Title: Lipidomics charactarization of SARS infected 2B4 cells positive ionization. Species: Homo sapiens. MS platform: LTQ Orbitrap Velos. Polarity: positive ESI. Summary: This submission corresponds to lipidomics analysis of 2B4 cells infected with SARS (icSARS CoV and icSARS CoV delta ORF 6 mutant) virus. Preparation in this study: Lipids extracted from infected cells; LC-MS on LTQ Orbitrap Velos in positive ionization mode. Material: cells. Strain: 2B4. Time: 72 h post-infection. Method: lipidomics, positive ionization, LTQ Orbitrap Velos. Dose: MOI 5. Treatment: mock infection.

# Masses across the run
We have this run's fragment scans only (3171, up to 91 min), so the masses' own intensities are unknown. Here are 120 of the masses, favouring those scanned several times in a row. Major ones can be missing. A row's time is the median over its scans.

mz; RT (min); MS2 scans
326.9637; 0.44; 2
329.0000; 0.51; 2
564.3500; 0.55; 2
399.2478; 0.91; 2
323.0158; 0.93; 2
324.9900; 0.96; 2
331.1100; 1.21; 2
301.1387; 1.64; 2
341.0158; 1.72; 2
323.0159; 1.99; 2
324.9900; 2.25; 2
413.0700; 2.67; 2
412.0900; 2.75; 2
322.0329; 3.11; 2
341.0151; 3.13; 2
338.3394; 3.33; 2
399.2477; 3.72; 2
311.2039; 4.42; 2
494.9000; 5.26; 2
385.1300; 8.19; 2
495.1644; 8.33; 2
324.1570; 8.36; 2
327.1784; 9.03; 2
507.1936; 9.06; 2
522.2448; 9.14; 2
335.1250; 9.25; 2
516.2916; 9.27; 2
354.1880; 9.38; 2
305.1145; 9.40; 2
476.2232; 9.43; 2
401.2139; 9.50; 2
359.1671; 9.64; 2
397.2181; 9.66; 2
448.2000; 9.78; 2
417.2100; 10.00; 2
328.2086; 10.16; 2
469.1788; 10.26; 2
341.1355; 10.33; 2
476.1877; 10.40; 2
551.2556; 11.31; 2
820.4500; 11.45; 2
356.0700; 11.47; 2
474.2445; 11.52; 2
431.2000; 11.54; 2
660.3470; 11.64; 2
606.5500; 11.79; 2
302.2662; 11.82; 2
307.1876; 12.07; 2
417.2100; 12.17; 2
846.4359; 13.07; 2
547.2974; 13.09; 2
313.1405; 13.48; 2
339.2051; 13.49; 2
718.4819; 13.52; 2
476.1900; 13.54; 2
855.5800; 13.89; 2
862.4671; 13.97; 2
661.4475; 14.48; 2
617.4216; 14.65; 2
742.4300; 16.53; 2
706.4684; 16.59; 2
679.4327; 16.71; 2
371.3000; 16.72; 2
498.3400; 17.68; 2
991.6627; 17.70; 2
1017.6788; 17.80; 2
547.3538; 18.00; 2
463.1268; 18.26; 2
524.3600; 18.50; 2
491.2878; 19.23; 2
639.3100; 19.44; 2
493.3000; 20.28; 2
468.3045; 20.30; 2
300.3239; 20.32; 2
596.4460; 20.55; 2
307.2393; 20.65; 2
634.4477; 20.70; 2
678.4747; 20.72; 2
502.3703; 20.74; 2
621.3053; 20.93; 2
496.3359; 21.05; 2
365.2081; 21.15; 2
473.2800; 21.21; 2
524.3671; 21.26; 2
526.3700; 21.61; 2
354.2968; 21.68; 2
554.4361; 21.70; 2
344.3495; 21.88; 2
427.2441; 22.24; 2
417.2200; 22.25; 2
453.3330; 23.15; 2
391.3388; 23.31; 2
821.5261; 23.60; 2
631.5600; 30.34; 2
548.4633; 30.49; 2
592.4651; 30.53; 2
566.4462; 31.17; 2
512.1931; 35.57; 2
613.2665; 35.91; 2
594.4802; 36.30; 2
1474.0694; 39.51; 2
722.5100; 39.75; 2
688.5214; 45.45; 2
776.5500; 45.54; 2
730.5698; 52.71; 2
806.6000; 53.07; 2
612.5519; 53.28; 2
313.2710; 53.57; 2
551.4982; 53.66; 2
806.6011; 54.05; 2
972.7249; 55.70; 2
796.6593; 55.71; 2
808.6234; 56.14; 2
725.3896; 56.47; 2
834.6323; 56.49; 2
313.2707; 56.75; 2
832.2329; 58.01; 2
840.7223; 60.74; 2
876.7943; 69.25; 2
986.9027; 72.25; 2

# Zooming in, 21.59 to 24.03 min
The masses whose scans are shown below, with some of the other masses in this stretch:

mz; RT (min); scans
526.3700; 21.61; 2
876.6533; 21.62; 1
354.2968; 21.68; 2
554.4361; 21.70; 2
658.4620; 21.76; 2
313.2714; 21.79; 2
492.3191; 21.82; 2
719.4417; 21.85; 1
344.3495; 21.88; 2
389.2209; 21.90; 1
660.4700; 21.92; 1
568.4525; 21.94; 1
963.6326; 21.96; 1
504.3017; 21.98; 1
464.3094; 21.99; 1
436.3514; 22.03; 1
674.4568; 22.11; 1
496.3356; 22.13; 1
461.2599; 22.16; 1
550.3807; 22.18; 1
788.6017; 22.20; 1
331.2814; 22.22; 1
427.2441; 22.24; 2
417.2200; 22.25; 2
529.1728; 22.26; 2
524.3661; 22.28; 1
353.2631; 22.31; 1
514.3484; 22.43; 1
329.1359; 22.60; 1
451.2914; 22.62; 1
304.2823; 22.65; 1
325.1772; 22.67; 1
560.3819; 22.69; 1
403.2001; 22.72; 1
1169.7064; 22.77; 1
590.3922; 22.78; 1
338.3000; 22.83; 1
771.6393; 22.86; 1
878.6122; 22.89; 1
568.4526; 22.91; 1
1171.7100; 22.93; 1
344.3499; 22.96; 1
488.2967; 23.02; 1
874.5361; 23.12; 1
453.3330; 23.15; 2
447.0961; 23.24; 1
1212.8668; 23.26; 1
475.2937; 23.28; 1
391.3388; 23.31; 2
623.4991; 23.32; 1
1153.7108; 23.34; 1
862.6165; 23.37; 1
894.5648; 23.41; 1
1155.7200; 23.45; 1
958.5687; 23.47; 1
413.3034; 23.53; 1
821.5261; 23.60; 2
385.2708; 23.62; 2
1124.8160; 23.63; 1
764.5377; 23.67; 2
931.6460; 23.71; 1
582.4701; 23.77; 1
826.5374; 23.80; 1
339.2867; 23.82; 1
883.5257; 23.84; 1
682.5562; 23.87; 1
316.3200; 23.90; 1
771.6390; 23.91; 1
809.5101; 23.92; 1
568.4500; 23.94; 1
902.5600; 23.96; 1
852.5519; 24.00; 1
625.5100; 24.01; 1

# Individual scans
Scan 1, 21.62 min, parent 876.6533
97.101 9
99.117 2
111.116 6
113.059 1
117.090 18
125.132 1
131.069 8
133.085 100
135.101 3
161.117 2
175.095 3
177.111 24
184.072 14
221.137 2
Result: Likely formula C44H90O15 ([M+NH4]+, ion C44H94NO15+). Class: Organooxygen compounds.
Possible structures for C44H90O15 [M+NH4]+ (probability):
CCCCCCCCCCCCCCCCOCCOCCOCCOCCOCCOCCOCCOCCOCCOCCOCCOCCOCCOCCO (48%)
something else (52%)

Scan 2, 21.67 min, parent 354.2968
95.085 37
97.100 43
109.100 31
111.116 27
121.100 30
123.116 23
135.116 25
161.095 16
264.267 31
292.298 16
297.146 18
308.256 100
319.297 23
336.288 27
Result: Likely formula C21H39NO3 ([M+H]+, ion C21H40NO3+).

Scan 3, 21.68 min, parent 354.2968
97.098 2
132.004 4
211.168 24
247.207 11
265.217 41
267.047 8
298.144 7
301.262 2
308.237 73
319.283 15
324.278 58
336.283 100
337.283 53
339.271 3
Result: Best ion formula, uncertain: C21H40NO3+.

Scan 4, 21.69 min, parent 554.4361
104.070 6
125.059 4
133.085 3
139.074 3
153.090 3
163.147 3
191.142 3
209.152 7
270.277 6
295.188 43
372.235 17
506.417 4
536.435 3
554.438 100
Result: The ion is C32H60NO6+.

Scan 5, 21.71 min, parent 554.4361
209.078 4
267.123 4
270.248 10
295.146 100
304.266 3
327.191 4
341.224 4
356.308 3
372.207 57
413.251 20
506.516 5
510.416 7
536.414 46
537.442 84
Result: The ion is C32H60NO6+. A better scan would help confirm this.

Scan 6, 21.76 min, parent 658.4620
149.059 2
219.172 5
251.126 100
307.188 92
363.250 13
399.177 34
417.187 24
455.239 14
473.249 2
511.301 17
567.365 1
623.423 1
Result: Likely formula C39H60O7 ([M+NH4]+, ion C39H64NO7+). Class: Benzene and substituted derivatives.
Possible structures for C39H60O7 [M+NH4]+ (probability):
CC(CO)(COC(=O)CCc1cc(C(C)(C)C)c(O)c(C(C)(C)C)c1)COC(=O)CCc1cc(C(C)(C)C)c(O)c(C(C)(C)C)c1 (in silico) (16%)
something else (84%)

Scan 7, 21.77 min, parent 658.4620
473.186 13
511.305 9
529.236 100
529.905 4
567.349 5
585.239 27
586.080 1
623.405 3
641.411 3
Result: The ion is C39H64NO7+. A better scan would help confirm this. Much of the strong signal is not assigned to this ion.

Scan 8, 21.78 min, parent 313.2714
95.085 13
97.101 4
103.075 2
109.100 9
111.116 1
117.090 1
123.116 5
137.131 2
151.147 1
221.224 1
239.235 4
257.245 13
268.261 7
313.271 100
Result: Fragment formulas: 257.245 C16H33O2+, 239.235 C16H31O+, 123.116 C9H15+, 109.100 C8H13+, 97.101 C7H13+, 95.085 C7H11+. Probably MG 16:0, C19H38O4, as [M+H-H2O]+.

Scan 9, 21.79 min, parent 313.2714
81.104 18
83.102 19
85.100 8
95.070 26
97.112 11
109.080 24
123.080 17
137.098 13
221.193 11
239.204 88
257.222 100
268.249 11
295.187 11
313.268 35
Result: The ion is C19H37O3+. A better scan would help confirm this. Much of the strong signal is not assigned to this ion.

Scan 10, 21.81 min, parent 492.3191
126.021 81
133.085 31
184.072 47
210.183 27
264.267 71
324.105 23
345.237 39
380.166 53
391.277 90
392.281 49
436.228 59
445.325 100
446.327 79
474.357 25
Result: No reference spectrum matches. No confident formula. Fragments with one fitting formula: 133.085 C6H13O3+. Commonly read as 133.085 (polyethylene glycol unit), though other structures fit.

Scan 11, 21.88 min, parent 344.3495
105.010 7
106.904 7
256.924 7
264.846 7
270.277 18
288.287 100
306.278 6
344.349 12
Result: Assigned ions: 288.287 C17H38NO2+, 270.277 C17H36NO+. The ion is C21H46NO2+.
Possible structures for C21H42O2 [M+NH4]+ (probability):
Heneicosanoic acid, CCCCCCCCCCCCCCCCCCCCC(=O)O (11%)
something else (89%)

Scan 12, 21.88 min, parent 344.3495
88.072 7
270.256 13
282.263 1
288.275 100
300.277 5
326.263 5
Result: The ion is C21H46NO2+. A better scan would help confirm this. Much of the strong signal is not assigned to this ion.

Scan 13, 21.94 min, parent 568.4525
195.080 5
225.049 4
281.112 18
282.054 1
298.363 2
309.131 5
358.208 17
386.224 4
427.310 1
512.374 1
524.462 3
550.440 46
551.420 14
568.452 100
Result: Best ion formula, uncertain: C33H62NO6+.

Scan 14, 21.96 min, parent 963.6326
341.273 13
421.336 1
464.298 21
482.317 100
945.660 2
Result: The ion is C46H97N2O14P2+. A better scan would help confirm this.

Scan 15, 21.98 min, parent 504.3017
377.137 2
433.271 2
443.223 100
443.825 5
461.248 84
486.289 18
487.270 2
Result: Best ion formula, uncertain: C23H48NNaO7P+. A better scan would help confirm this.

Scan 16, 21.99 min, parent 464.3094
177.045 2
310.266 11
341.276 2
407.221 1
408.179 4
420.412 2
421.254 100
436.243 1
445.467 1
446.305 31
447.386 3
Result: The ion is C23H47NO6P+. A better scan would help confirm this.

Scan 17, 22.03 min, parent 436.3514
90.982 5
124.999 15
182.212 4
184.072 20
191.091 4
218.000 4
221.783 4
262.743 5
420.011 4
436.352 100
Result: Best ion formula, uncertain: C23H51NO4P+.
Possible structures (probability):
2-[hydroxy(octadecoxy)phosphoryl]oxyethyl-trimethylazanium, CCCCCCCCCCCCCCCCCCOP(=O)([O-])OCC[N+](C)(C)C as [M+H]+ (29%)
CCCCCCCCCCCOP(=O)([O-])OCC[N+](C)(C)CCCCCCCC as [M+H]+ (5%)
CCCCCCCCCCCCCCC(CCC)OP(=O)(O)OCC[N+](C)(C)C as [M]+ (4%)
CCCCCCCCCCCCCCCCC(C)OP(=O)(O)OCC[N+](C)(C)C as [M]+ (4%)
trimethyl-(2-phosphonooxy-3-propylheptadecyl)azanium, CCCCCCCCCCCCCCC(CCC)C(C[N+](C)(C)C)OP(=O)(O)O as [M]+ (3%)
something else (55%)

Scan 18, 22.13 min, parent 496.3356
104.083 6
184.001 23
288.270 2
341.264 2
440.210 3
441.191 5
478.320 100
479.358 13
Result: The ion is C24H51NO7P+. A better scan would help confirm this.

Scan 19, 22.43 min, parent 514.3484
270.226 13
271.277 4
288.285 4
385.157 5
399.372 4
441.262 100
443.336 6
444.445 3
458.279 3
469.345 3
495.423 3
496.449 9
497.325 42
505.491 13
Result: Best ion formula, uncertain: C31H48NO5+.

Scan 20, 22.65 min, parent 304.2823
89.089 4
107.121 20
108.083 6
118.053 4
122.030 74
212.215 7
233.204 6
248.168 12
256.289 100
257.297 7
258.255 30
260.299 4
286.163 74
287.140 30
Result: Best ion formula, uncertain: C17H38NO3+.

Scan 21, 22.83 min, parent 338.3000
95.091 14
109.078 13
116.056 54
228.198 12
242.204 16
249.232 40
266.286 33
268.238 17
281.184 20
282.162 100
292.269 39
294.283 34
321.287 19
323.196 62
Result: Best ion formula, uncertain: C19H41NNaO2+. Another ion of the same compound would help confirm this. Much of the strong signal is not assigned to this ion.

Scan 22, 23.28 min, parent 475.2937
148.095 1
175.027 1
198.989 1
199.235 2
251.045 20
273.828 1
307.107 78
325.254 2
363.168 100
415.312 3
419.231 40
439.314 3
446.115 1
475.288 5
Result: Likely formula C28H43O4P ([M+H]+, ion C28H44O4P+). Class: Organic phosphoric acids and derivatives.
Possible structures for C28H43O4P [M+H]+ (probability):
bis(2,4-ditert-butylphenyl) hydrogen phosphate, CC(C)(C)c1ccc(OP(=O)(O)Oc2ccc(C(C)(C)C)cc2C(C)(C)C)c(C(C)(C)C)c1 (36%)
something else (64%)

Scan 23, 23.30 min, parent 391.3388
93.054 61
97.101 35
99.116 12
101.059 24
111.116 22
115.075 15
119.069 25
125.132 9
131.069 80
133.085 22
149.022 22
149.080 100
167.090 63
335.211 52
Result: Likely formula C22H46O5 ([M+H]+, ion C22H47O5+).
Possible structures for C22H46O5 [M+H]+ (probability):
CC(C)CCCC(C)CCCC(C)CCCOCC(O)COCC(O)CO (26%)
3-(3-hexadecoxy-2-hydroxypropoxy)propane-1,2-diol, CCCCCCCCCCCCCCCCOCC(O)COCC(O)CO (14%)
something else (60%)

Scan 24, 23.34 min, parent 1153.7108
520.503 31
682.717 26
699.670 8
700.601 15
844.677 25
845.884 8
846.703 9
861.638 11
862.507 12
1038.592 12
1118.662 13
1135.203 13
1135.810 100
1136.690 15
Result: Best ion formula, uncertain: C57H105N2O21+.

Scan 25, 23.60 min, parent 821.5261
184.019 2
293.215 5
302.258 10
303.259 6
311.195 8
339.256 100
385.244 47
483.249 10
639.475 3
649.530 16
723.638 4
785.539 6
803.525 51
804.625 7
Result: Best ion formula, uncertain: C46H78O10P+. A better scan would help confirm this.

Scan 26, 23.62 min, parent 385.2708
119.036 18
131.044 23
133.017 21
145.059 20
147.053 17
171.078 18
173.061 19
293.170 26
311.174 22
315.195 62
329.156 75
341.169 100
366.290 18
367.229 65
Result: Best ion formula, uncertain: C25H37O3+. Much of the strong signal is not assigned to this ion.

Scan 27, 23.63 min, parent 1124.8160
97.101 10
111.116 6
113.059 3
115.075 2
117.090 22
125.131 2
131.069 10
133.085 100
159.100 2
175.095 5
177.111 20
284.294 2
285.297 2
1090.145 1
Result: Assigned product ions: 133.085 C6H13O3+, 117.090 C6H13O2+. Best ion formula, uncertain: C56H118NO20+.
Possible structures for C56H114O20 [M+NH4]+ (probability):
CCCCCCCCCCCCCCCCCCOCCOCCOCCOCCOCCOCCOCCOCCOCCOCCOCCOCCOCCOCCOCCOCCOCCOCCOCCO (45%)
something else (55%)

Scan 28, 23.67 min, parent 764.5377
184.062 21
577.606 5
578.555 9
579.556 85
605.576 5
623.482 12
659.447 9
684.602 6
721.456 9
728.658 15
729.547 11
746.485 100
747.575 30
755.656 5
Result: Best ion formula, uncertain: C40H79NO10P+.

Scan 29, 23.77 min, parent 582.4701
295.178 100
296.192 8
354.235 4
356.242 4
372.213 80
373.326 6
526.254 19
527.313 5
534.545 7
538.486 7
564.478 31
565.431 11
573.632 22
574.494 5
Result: Best ion formula, uncertain: C34H64NO6+. A better scan would help confirm this.

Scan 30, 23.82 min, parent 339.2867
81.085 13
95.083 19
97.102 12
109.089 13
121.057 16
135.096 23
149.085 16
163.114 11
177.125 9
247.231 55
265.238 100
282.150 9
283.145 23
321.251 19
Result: Best ion formula, uncertain: C21H39O3+. A better scan would help confirm this. Much of the strong signal is not assigned to this ion.

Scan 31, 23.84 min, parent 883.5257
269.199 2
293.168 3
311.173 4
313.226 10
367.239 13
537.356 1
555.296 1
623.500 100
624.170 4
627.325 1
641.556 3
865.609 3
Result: Tentatively the lipid PI 38:6 (C47H79O13P, [M+H]+). A better scan would help confirm this.

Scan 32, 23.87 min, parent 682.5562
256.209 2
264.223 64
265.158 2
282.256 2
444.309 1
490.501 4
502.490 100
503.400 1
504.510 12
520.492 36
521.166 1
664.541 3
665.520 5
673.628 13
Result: Best ion formula, uncertain: C40H76NO7+. A better scan would help confirm this. Much of the strong signal is not assigned to this ion.

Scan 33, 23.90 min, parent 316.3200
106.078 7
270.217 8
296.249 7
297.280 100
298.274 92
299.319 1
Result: Best ion formula, uncertain: C19H42NO2+. A better scan would help confirm this.

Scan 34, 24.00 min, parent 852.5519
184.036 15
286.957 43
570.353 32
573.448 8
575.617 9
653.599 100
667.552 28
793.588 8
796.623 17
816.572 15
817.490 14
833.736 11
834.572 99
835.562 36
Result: Best ion formula, uncertain: C43H83NO13P+. Another ion of the same compound would help confirm this.

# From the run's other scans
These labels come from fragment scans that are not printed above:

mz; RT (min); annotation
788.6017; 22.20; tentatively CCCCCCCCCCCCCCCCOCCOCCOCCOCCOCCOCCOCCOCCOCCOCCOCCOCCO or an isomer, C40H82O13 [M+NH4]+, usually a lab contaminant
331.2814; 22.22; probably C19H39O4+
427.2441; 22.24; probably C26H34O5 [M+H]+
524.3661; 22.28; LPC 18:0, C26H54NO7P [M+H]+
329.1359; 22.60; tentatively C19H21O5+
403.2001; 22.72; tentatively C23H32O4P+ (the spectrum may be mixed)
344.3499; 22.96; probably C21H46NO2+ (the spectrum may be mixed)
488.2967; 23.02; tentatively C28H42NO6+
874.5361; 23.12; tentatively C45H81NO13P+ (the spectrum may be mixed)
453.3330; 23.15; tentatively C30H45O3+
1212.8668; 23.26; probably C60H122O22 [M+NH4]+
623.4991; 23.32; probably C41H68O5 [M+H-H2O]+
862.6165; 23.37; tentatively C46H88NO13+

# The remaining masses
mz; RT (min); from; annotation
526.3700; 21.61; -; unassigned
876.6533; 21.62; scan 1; probably C44H90O15 [M+NH4]+
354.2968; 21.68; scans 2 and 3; probably C21H39NO3 [M+H]+
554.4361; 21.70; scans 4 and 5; C32H60NO6+
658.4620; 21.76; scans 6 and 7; probably C39H60O7 [M+NH4]+
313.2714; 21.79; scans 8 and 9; likely MG 16:0, C19H38O4 [M+H-H2O]+
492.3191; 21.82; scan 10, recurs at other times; unassigned (perhaps background, or a peak's tail)
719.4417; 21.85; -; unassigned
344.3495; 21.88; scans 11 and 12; C21H46NO2+
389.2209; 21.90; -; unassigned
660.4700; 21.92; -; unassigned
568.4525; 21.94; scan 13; tentatively C33H62NO6+
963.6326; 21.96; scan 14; probably C46H97N2O14P2+
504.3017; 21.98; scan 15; tentatively C23H48NNaO7P+
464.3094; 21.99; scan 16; probably C23H47NO6P+
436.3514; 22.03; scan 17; tentatively C23H51NO4P+
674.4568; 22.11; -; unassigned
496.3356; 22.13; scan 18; probably C24H51NO7P+
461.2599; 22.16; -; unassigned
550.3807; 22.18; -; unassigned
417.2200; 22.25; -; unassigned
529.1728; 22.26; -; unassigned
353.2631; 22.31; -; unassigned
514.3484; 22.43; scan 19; tentatively C31H48NO5+
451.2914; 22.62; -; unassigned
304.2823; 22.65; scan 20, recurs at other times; tentatively C17H38NO3+ (perhaps background, or a peak's tail)
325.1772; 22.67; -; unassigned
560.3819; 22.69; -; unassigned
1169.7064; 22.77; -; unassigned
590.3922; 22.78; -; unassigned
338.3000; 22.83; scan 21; tentatively C19H41NNaO2+ (the spectrum may be mixed)
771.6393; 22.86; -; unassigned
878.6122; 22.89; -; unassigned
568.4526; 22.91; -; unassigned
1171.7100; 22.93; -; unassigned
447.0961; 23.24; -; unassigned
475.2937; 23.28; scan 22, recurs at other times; probably C28H43O4P [M+H]+ (perhaps background, or a peak's tail)
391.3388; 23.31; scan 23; probably C22H46O5 [M+H]+
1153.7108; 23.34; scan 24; tentatively C57H105N2O21+
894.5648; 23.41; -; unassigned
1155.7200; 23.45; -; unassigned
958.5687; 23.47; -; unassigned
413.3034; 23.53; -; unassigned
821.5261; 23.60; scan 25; tentatively C46H78O10P+
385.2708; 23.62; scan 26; tentatively C25H37O3+ (the spectrum may be mixed)
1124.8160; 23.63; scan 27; tentatively C56H118NO20+
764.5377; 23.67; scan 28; tentatively C40H79NO10P+
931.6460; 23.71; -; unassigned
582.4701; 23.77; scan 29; tentatively C34H64NO6+
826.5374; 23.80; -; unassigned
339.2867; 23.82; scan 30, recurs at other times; tentatively C21H39O3+ (the spectrum may be mixed) (perhaps background, or a peak's tail)
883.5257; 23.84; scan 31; tentatively PI 38:6, C47H79O13P [M+H]+
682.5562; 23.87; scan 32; tentatively C40H76NO7+ (the spectrum may be mixed)
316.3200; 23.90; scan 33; tentatively C19H42NO2+
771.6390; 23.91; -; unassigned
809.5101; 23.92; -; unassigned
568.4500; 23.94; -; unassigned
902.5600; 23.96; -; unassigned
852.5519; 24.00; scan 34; tentatively C43H83NO13P+
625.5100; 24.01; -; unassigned